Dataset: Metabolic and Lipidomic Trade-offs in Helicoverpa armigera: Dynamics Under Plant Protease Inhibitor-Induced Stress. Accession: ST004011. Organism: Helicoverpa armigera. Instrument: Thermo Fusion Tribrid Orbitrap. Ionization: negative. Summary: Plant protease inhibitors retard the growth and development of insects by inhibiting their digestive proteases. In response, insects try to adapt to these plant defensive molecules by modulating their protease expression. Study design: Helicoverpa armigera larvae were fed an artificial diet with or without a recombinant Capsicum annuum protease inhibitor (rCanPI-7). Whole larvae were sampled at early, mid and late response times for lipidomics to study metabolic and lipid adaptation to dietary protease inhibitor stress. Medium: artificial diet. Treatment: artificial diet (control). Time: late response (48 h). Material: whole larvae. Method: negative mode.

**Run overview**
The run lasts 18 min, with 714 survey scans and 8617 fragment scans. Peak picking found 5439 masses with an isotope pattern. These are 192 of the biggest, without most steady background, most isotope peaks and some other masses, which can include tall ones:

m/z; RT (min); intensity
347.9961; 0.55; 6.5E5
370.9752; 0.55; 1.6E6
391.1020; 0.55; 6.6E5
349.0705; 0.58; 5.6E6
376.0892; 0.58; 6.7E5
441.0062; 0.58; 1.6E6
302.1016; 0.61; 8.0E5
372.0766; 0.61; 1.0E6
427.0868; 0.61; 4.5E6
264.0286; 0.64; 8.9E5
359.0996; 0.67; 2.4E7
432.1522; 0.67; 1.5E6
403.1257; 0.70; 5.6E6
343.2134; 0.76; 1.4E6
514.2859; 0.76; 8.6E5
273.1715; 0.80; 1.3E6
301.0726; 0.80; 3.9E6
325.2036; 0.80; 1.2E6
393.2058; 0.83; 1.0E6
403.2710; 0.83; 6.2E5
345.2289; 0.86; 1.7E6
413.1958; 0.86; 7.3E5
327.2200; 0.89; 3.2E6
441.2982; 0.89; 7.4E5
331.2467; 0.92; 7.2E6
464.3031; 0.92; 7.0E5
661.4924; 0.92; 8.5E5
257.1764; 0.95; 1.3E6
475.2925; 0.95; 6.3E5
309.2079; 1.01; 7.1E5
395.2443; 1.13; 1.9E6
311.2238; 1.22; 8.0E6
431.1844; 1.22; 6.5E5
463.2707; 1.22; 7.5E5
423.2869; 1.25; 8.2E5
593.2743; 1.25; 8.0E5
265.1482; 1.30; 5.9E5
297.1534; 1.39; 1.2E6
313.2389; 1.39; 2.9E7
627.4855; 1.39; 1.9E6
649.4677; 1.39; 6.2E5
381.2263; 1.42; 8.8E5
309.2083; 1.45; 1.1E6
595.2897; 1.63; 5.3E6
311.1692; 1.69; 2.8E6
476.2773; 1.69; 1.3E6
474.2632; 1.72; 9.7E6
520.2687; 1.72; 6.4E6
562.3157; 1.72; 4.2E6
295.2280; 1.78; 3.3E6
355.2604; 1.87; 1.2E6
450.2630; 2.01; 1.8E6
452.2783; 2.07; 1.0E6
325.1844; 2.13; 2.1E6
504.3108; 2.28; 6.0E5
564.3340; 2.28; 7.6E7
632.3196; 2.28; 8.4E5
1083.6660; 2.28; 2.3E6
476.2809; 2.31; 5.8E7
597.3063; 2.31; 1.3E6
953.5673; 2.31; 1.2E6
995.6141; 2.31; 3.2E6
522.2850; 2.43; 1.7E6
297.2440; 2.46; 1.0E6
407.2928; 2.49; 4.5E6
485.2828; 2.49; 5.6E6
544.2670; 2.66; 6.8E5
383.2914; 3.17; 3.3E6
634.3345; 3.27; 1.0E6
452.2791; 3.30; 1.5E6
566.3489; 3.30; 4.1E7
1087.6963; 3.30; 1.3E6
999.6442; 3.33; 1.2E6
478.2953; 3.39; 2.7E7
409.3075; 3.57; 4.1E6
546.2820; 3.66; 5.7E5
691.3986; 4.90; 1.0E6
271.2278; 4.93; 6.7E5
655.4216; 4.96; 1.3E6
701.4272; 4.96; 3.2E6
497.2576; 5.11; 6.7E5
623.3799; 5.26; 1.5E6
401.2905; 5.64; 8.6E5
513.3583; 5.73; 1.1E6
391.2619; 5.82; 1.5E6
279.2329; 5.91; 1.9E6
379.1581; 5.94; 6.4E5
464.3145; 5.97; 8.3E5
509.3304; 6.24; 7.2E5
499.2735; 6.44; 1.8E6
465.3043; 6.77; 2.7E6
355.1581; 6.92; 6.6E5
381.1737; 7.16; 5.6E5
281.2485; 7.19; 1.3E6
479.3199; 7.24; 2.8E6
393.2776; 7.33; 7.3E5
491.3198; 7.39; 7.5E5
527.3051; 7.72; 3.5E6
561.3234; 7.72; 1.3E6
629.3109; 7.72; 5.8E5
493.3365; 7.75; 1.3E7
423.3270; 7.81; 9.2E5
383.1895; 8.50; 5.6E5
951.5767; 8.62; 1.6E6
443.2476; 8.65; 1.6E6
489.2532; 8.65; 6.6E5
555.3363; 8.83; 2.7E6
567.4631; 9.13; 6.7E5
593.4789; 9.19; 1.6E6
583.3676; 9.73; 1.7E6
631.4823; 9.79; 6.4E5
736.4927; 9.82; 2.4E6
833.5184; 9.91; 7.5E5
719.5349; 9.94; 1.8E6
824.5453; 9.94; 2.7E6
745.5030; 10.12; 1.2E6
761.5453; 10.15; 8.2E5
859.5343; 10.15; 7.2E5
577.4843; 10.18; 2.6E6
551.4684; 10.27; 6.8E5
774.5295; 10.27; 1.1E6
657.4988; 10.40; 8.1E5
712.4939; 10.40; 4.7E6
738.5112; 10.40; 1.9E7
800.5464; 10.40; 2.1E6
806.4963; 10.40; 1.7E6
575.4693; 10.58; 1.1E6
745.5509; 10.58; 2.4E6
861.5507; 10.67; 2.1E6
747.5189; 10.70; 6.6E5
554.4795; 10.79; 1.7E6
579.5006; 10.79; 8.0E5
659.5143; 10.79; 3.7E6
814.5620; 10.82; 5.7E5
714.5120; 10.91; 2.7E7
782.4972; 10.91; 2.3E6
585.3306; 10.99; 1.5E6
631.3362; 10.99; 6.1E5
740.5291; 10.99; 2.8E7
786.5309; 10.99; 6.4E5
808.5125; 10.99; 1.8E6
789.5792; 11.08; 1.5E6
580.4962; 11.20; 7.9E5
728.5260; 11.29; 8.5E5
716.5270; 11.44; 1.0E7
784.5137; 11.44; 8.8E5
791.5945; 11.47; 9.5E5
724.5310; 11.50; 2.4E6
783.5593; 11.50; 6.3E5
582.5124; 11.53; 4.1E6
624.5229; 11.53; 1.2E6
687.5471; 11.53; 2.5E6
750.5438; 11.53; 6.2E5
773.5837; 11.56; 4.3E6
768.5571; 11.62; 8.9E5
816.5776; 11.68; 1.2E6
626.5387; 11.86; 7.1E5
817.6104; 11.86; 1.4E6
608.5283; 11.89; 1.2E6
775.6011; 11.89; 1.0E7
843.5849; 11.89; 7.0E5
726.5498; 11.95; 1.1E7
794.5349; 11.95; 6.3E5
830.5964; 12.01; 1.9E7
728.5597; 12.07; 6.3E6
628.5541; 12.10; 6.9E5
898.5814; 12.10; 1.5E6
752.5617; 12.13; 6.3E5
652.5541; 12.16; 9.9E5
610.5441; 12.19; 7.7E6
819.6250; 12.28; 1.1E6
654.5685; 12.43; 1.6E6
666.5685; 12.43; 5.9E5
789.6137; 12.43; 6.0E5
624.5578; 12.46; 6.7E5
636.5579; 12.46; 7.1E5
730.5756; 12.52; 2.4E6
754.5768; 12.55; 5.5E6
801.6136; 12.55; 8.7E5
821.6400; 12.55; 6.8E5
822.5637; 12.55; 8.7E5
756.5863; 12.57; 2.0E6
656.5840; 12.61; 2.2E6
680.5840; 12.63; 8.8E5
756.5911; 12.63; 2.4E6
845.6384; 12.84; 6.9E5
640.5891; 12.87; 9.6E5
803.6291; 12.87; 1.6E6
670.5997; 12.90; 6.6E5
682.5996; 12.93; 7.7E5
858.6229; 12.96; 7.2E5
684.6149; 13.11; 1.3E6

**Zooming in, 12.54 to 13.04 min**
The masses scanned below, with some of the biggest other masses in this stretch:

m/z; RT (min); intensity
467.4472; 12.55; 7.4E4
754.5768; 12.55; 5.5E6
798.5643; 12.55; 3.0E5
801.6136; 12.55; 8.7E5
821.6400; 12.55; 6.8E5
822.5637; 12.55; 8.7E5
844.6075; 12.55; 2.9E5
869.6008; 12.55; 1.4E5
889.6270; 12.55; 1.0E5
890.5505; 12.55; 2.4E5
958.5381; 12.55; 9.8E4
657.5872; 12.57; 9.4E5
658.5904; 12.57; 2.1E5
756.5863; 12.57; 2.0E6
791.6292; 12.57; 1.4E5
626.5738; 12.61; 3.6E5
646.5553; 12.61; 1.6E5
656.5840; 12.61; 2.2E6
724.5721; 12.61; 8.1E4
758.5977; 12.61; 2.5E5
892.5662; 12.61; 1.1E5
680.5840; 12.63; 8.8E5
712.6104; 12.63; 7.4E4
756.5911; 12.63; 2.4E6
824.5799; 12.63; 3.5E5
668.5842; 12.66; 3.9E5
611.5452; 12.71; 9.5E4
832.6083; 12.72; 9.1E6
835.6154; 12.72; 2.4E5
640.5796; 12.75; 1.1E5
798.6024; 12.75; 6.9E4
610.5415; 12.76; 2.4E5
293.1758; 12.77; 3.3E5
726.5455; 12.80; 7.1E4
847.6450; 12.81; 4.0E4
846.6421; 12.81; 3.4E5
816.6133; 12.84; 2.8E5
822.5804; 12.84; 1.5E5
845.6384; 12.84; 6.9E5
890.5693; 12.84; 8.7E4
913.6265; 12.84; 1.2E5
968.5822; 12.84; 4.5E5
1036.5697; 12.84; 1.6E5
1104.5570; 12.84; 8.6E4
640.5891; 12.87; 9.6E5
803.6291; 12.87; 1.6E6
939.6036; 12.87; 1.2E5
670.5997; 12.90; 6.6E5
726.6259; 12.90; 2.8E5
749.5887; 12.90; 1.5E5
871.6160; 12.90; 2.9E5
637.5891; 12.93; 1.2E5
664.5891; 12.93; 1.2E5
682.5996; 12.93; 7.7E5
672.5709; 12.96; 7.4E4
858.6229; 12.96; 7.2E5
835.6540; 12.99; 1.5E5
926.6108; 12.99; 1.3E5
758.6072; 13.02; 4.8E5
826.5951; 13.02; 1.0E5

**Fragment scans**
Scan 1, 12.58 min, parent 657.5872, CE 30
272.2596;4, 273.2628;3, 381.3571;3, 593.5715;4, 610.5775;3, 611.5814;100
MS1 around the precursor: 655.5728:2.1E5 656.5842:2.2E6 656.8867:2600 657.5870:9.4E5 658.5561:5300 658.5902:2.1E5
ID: Composition C39H78NO6-; not identified further. The selected precursor is its M+1 isotope peak.

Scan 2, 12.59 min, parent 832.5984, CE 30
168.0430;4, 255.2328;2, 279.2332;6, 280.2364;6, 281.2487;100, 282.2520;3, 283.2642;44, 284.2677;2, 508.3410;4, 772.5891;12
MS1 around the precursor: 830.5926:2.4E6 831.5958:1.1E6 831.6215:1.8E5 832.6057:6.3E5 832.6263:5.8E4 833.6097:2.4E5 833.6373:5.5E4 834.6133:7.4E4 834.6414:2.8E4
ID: Tentatively the lipid PC 36:2 (C44H84NO8P, [M+HCOO]-). The selected precursor is its M+2 isotope peak.

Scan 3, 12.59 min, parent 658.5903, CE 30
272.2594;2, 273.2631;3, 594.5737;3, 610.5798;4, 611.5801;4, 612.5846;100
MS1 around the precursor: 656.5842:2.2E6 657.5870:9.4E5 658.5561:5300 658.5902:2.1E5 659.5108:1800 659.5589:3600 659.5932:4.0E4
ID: Reads as inorganic or metal-containing ion.

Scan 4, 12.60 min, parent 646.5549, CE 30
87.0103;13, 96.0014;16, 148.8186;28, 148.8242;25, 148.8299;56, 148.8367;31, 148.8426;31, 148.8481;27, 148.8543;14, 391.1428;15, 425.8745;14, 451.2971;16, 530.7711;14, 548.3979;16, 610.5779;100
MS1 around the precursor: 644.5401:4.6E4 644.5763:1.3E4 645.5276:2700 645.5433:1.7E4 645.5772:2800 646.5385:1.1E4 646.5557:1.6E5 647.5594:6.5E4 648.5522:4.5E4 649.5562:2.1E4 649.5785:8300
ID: Reads as inorganic or metal-containing ion.

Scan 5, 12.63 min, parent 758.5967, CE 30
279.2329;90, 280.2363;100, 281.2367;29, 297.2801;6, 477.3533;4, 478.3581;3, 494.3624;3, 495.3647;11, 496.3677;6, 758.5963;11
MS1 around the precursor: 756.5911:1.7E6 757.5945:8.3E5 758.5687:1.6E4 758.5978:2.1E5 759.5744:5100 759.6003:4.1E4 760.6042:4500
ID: Ion formula probably C43H83NO7P-. The selected precursor is its M+2 isotope peak.

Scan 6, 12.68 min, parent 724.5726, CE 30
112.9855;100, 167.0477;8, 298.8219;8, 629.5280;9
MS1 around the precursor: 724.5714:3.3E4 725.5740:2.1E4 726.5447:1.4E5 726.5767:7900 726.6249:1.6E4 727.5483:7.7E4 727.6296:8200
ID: Ion formula probably C40H79NNaO8-. This ion alone may not settle the call.
Assigned peaks:
- 112.9855 C2H2NaO4-

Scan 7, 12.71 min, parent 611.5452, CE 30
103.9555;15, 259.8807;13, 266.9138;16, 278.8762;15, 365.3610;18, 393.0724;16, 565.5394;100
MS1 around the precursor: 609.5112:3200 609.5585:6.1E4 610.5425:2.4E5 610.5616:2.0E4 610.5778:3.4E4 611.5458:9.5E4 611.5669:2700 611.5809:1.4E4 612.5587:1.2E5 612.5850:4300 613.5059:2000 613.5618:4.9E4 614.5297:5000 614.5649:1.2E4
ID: Composition C37H72NO5-; not identified further. The selected precursor is its M+1 isotope peak.

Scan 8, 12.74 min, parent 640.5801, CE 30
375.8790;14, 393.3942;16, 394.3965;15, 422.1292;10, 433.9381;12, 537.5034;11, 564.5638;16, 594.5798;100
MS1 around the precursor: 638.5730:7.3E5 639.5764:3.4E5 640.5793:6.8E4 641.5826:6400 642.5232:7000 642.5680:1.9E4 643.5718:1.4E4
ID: Reads as inorganic or metal-containing ion.

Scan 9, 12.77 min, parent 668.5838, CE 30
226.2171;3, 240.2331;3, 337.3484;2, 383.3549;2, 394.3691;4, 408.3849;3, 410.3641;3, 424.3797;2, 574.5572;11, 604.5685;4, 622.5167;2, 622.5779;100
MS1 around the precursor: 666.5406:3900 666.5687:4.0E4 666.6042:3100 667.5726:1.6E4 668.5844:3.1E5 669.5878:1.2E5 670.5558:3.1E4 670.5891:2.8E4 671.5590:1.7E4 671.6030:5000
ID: Composition C40H78NO6-; not identified further. Likely class: Fatty Acyls.
Assigned peaks:
- 622.5779 C39H76NO4- loss of CH2O2
- 574.5572 C38H72NO2- loss of C2H6O4
- 394.3691 C25H48NO2-

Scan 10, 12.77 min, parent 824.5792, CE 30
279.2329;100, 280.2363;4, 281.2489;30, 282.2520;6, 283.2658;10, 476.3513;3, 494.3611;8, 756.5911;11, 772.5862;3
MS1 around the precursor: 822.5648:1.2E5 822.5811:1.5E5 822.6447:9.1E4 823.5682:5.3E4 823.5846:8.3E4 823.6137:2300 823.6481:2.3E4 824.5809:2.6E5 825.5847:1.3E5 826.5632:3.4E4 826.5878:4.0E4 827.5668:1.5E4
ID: Likely the lipid PE O-38:2 (C43H84NO7P, [M-H+HCOONa]-). This ion alone may not settle the call.
Assigned peaks:
- 494.3611 C25H53NO6P-
- 283.2658 C18H35O2-
- 281.2489 C18H33O2-
- 279.2329 C18H31O2-

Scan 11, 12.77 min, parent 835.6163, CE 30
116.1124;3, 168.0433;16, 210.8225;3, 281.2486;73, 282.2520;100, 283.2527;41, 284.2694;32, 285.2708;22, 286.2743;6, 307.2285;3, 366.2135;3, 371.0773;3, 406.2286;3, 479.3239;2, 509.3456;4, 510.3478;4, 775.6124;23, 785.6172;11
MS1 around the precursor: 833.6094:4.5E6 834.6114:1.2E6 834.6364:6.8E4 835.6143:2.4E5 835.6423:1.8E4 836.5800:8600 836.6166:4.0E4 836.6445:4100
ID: Ion formula probably C44H88N2O10P-. This ion alone may not settle the call.
Assigned peaks:
- 281.2486 C18H33O2-
- 168.0433 C4H11NO4P-

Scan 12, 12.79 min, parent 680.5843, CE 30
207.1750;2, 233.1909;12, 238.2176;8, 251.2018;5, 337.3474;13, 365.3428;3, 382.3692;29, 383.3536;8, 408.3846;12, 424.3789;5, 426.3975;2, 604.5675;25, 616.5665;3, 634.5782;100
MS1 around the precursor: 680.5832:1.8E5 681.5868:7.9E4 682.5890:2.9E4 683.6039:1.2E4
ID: Composition C41H78NO6-; not identified further. Likely class: Fatty Acyls.
Assigned peaks:
- 634.5782 C40H76NO4- loss of CH2O2
- 604.5675 C39H74NO3- loss of C2H4O3
- 424.3789 C26H50NO3-
- 408.3846 C26H50NO2-
- 383.3536 C24H47O3-
- 382.3692 C24H48NO2-
- 337.3474 C23H45O-
- 251.2018 C16H27O2-
- 238.2176 C15H28NO-
- 233.1909 C16H25O-

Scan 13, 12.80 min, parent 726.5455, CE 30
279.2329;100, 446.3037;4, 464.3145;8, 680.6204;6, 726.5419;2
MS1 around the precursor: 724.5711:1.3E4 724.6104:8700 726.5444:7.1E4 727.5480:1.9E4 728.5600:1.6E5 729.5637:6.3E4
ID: Ion C41H77NO7P-, likely [M-H]- of C41H78NO7P; structure open. Likely class: Glycerophospholipids.
Assigned peaks:
- 726.5419 C41H77NO7P- (precursor)
- 464.3145 C23H47NO6P-
- 279.2329 C18H31O2-

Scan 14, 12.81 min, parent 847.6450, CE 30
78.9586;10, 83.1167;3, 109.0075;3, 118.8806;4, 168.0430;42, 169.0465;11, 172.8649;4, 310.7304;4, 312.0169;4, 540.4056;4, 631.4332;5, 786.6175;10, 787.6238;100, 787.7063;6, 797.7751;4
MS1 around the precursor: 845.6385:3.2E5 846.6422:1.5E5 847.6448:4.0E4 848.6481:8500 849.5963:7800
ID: Tentatively the lipid SM 40:2;O3 (C45H89N2O7P, [M+HCOO]-). The selected precursor is its M+2 isotope peak.

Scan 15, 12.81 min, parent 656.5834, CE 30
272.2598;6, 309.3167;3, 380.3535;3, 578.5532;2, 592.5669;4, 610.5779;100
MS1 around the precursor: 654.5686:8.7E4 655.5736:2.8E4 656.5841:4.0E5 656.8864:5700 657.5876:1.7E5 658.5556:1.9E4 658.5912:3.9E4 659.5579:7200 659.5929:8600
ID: Composition C39H78NO6-; not identified further. Likely class: Sphingolipids.
Assigned peaks:
- 610.5779 C38H76NO4- loss of CH2O2
- 272.2598 C16H34NO2-

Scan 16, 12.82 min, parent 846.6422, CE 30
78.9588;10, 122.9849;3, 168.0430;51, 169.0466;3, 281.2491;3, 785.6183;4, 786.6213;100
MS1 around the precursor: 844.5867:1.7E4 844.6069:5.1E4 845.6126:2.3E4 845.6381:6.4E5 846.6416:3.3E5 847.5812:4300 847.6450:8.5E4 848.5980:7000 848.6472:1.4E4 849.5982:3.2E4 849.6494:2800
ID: Tentatively the lipid SM 40:2;O3 (C45H89N2O7P, [M+HCOO]-). The selected precursor is its M+1 isotope peak.

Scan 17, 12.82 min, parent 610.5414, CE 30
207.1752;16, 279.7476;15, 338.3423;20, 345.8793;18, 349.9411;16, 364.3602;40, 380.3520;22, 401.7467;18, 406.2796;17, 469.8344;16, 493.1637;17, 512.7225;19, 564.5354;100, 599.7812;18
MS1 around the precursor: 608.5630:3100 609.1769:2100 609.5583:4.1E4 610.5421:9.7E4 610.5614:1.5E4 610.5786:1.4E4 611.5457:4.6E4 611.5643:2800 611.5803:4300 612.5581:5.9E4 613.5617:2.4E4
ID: Composition C37H72NO5-; not identified further. Likely class: Sphingolipids.
Assigned peaks:
- 564.5354 C36H70NO3- loss of CH2O2
- 380.3520 C24H46NO2-
- 364.3602 C24H46NO-
- 338.3423 C22H44NO-
- 207.1752 C14H23O-

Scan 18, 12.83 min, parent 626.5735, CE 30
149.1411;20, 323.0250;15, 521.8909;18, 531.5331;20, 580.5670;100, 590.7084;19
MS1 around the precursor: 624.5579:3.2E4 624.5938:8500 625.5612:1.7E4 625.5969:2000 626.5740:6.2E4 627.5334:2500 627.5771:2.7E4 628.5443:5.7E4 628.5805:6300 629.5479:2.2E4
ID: Composition C38H76NO5-; not identified further.
Assigned peaks:
- 580.5670 C37H74NO3- loss of CH2O2

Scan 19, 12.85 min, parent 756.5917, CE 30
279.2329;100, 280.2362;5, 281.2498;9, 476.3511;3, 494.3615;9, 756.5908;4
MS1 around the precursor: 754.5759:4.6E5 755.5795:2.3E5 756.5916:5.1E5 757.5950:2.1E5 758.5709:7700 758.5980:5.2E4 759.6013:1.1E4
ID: Comes out with scan 10, and the two masses fit one molecule, C43H84NO7P, as [M-H+HCOONa]- there and [M-H]- here. So this ion is probably C43H83NO7P-.
Assigned peaks:
- 756.5908 C43H83NO7P- (precursor)
- 494.3615 C25H53NO6P-
- 281.2498 C18H33O2-
- 279.2329 C18H31O2-

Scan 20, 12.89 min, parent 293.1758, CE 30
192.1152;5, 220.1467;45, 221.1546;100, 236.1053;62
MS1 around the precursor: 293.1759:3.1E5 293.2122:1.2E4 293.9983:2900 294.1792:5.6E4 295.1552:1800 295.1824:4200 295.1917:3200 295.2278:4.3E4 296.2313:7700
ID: Precursor ion composition C17H25O4-; no structure assigned.
Assigned peaks:
- 236.1053 C13H16O4-•
- 221.1546 C14H21O2- loss of C3H4O2
- 220.1467 C14H20O2-•

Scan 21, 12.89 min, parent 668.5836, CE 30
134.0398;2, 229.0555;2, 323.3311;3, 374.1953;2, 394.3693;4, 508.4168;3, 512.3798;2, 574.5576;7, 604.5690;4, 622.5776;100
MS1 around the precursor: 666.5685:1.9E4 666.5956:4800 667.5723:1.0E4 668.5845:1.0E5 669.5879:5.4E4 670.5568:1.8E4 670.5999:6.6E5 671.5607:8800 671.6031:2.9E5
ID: Composition C40H78NO6-; not identified further. Likely class: Fatty Acyls.
Assigned peaks:
- 622.5776 C39H76NO4- loss of CH2O2
- 574.5576 C38H72NO2- loss of C2H6O4

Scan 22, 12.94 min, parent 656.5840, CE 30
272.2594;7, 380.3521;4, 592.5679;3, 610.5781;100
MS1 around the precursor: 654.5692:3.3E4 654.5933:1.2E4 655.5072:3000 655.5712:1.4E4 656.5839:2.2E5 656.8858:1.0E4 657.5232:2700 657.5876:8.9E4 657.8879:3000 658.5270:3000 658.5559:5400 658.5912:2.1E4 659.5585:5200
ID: Composition C39H78NO6-; not identified further. Likely class: Sphingolipids.
Assigned peaks:
- 610.5781 C38H76NO4- loss of CH2O2
- 272.2594 C16H34NO2-

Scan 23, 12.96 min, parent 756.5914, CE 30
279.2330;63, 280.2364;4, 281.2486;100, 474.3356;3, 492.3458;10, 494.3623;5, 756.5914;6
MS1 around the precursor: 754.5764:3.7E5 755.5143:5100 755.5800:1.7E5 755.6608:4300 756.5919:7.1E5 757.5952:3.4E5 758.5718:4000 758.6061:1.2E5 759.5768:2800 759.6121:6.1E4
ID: Appears at about the same time as scan 10, and together they fit one molecule, C43H84NO7P, as [M-H+HCOONa]- there and [M-H]- here. That would make the ion C43H83NO7P-.
Assigned peaks:
- 756.5914 C43H83NO7P- (precursor)
- 494.3623 C25H53NO6P-
- 492.3458 C25H51NO6P-
- 281.2486 C18H33O2-
- 279.2330 C18H31O2-

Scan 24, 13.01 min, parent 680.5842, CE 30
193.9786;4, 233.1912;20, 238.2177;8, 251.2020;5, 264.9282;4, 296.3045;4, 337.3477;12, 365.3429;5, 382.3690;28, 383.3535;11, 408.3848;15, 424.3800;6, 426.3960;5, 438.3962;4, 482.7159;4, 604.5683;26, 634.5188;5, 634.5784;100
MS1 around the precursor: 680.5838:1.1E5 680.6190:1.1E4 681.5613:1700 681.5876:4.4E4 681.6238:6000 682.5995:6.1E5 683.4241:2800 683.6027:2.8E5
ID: Composition C41H78NO6-; not identified further. Likely class: Fatty Acyls.
Assigned peaks:
- 634.5784 C40H76NO4- loss of CH2O2
- 604.5683 C39H74NO3- loss of C2H4O3
- 438.3962 C27H52NO3-
- 426.3960 C26H52NO3-
- 424.3800 C26H50NO3-
- 408.3848 C26H50NO2-
- 383.3535 C24H47O3-
- 382.3690 C24H48NO2-
- 365.3429 C24H45O2-
- 337.3477 C23H45O-
- 251.2020 C16H27O2-
- 238.2177 C15H28NO-
- 233.1912 C16H25O-

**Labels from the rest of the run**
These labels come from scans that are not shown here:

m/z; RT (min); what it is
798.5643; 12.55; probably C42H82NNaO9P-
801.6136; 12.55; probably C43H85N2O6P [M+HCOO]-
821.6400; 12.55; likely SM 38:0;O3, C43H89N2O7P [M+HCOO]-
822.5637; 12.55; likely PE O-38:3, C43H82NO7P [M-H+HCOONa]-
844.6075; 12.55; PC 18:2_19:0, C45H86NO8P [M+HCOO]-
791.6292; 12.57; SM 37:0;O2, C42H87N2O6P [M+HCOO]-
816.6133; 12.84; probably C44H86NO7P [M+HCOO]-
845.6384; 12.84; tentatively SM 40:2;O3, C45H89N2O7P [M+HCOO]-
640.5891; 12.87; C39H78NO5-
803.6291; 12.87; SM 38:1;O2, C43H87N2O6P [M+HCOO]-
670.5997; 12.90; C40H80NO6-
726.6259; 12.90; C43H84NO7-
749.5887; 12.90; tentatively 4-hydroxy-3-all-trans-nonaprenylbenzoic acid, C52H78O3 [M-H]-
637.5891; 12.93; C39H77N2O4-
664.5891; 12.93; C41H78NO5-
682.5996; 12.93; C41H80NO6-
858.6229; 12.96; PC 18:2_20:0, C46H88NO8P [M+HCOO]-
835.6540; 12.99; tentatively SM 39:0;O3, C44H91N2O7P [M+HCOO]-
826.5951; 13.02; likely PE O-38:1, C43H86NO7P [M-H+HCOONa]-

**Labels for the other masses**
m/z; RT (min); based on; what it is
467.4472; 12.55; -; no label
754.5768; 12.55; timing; probably [M-H]- of the molecule that gives 822.5637 (likely PE O-38:3)
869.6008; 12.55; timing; probably [M+HCOO+HCOONa]- of the molecule that gives 801.6136 (C43H85N2O6P)
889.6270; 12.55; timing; probably [M+HCOO+HCOONa]- of the molecule that gives 821.6400 (likely SM 38:0;O3)
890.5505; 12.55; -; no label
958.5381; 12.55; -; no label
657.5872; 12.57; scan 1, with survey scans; probably an isotope peak of 656.5840
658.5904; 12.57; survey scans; probably an isotope peak of 656.5840
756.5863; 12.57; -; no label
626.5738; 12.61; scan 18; C38H76NO5-
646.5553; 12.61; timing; probably [M+Cl]- of the molecule that gives 656.5840 (C38H77NO4)
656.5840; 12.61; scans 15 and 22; C39H78NO6-, which with 646.5553 and 724.5721 fits [M+HCOO]- of C38H77NO4
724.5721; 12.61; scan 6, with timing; probably [M+HCOO+HCOONa]- of the molecule that gives 656.5840 (C38H77NO4)
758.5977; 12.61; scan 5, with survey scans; probably an isotope peak of 756.5863
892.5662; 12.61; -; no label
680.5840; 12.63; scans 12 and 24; C41H78NO6-
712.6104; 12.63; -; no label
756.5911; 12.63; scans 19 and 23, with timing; probably [M-H]- of the molecule that gives 824.5799 (likely PE O-38:2)
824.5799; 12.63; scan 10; likely PE O-38:2, C43H84NO7P [M-H+HCOONa]-
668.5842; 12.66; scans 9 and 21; C40H78NO6-
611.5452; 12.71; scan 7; perhaps an isotope peak of C37H72NO5-
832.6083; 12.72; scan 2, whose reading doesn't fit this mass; no label
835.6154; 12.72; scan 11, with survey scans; probably an isotope peak of 832.6083, and not the ion that its scan alone suggests
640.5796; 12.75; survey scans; probably an isotope peak of 638.5735
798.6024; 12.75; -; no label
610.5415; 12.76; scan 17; C37H72NO5-
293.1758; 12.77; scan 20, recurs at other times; C17H25O4- (perhaps background, or a peak's tail)
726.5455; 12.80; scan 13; probably C41H78NO7P [M-H]-
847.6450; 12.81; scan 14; perhaps an isotope peak of C46H90N2O9P-
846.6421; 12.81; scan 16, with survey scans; probably an isotope peak of 845.6384
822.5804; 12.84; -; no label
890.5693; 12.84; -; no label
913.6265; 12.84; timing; probably [M+HCOO+HCOONa]- of the molecule that gives 845.6384 (tentatively SM 40:2;O3)
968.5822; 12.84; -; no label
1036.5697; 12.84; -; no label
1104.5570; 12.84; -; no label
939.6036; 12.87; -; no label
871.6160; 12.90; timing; probably [M+HCOO+HCOONa]- of the molecule that gives 803.6291 (SM 38:1;O2)
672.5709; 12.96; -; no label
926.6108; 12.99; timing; probably [M+HCOO+HCOONa]- of the molecule that gives 858.6229 (PC 18:2_20:0)
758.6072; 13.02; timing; probably [M-H]- of the molecule that gives 826.5951 (likely PE O-38:1)

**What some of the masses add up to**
- At 12.55 min, 2 masses probably come from one molecule, likely PE O-38:3 (C43H82NO7P): 822.5637 [M-H+HCOONa]- and 754.5768 [M-H]-.
- At 12.55 min, 2 masses probably come from one molecule, likely SM 38:0;O3 (C43H89N2O7P): 821.6400 [M+HCOO]- and 889.6270 [M+HCOO+HCOONa]-.
- At 12.55 min, 2 masses probably come from one molecule, C43H85N2O6P: 801.6136 [M+HCOO]- and 869.6008 [M+HCOO+HCOONa]-.
- At 12.61 min, 3 masses probably come from one molecule, C38H77NO4: 656.5840 [M+HCOO]-, 646.5553 [M+Cl]- and 724.5721 [M+HCOO+HCOONa]-.
- At 12.63 min, 2 masses probably come from one molecule, likely PE O-38:2 (C43H84NO7P): 824.5799 [M-H+HCOONa]- and 756.5911 [M-H]-.
- At 12.84 min, 2 masses probably come from one molecule, tentatively SM 40:2;O3 (C45H89N2O7P): 845.6384 [M+HCOO]- and 913.6265 [M+HCOO+HCOONa]-.
- At 12.87 min, 2 masses probably come from one molecule, SM 38:1;O2 (C43H87N2O6P): 803.6291 [M+HCOO]- and 871.6160 [M+HCOO+HCOONa]-.
- At 12.96 min, 2 masses probably come from one molecule, PC 18:2_20:0 (C46H88NO8P): 858.6229 [M+HCOO]- and 926.6108 [M+HCOO+HCOONa]-.
- At 13.02 min, 2 masses probably come from one molecule, likely PE O-38:1 (C43H86NO7P): 826.5951 [M-H+HCOONa]- and 758.6072 [M-H]-.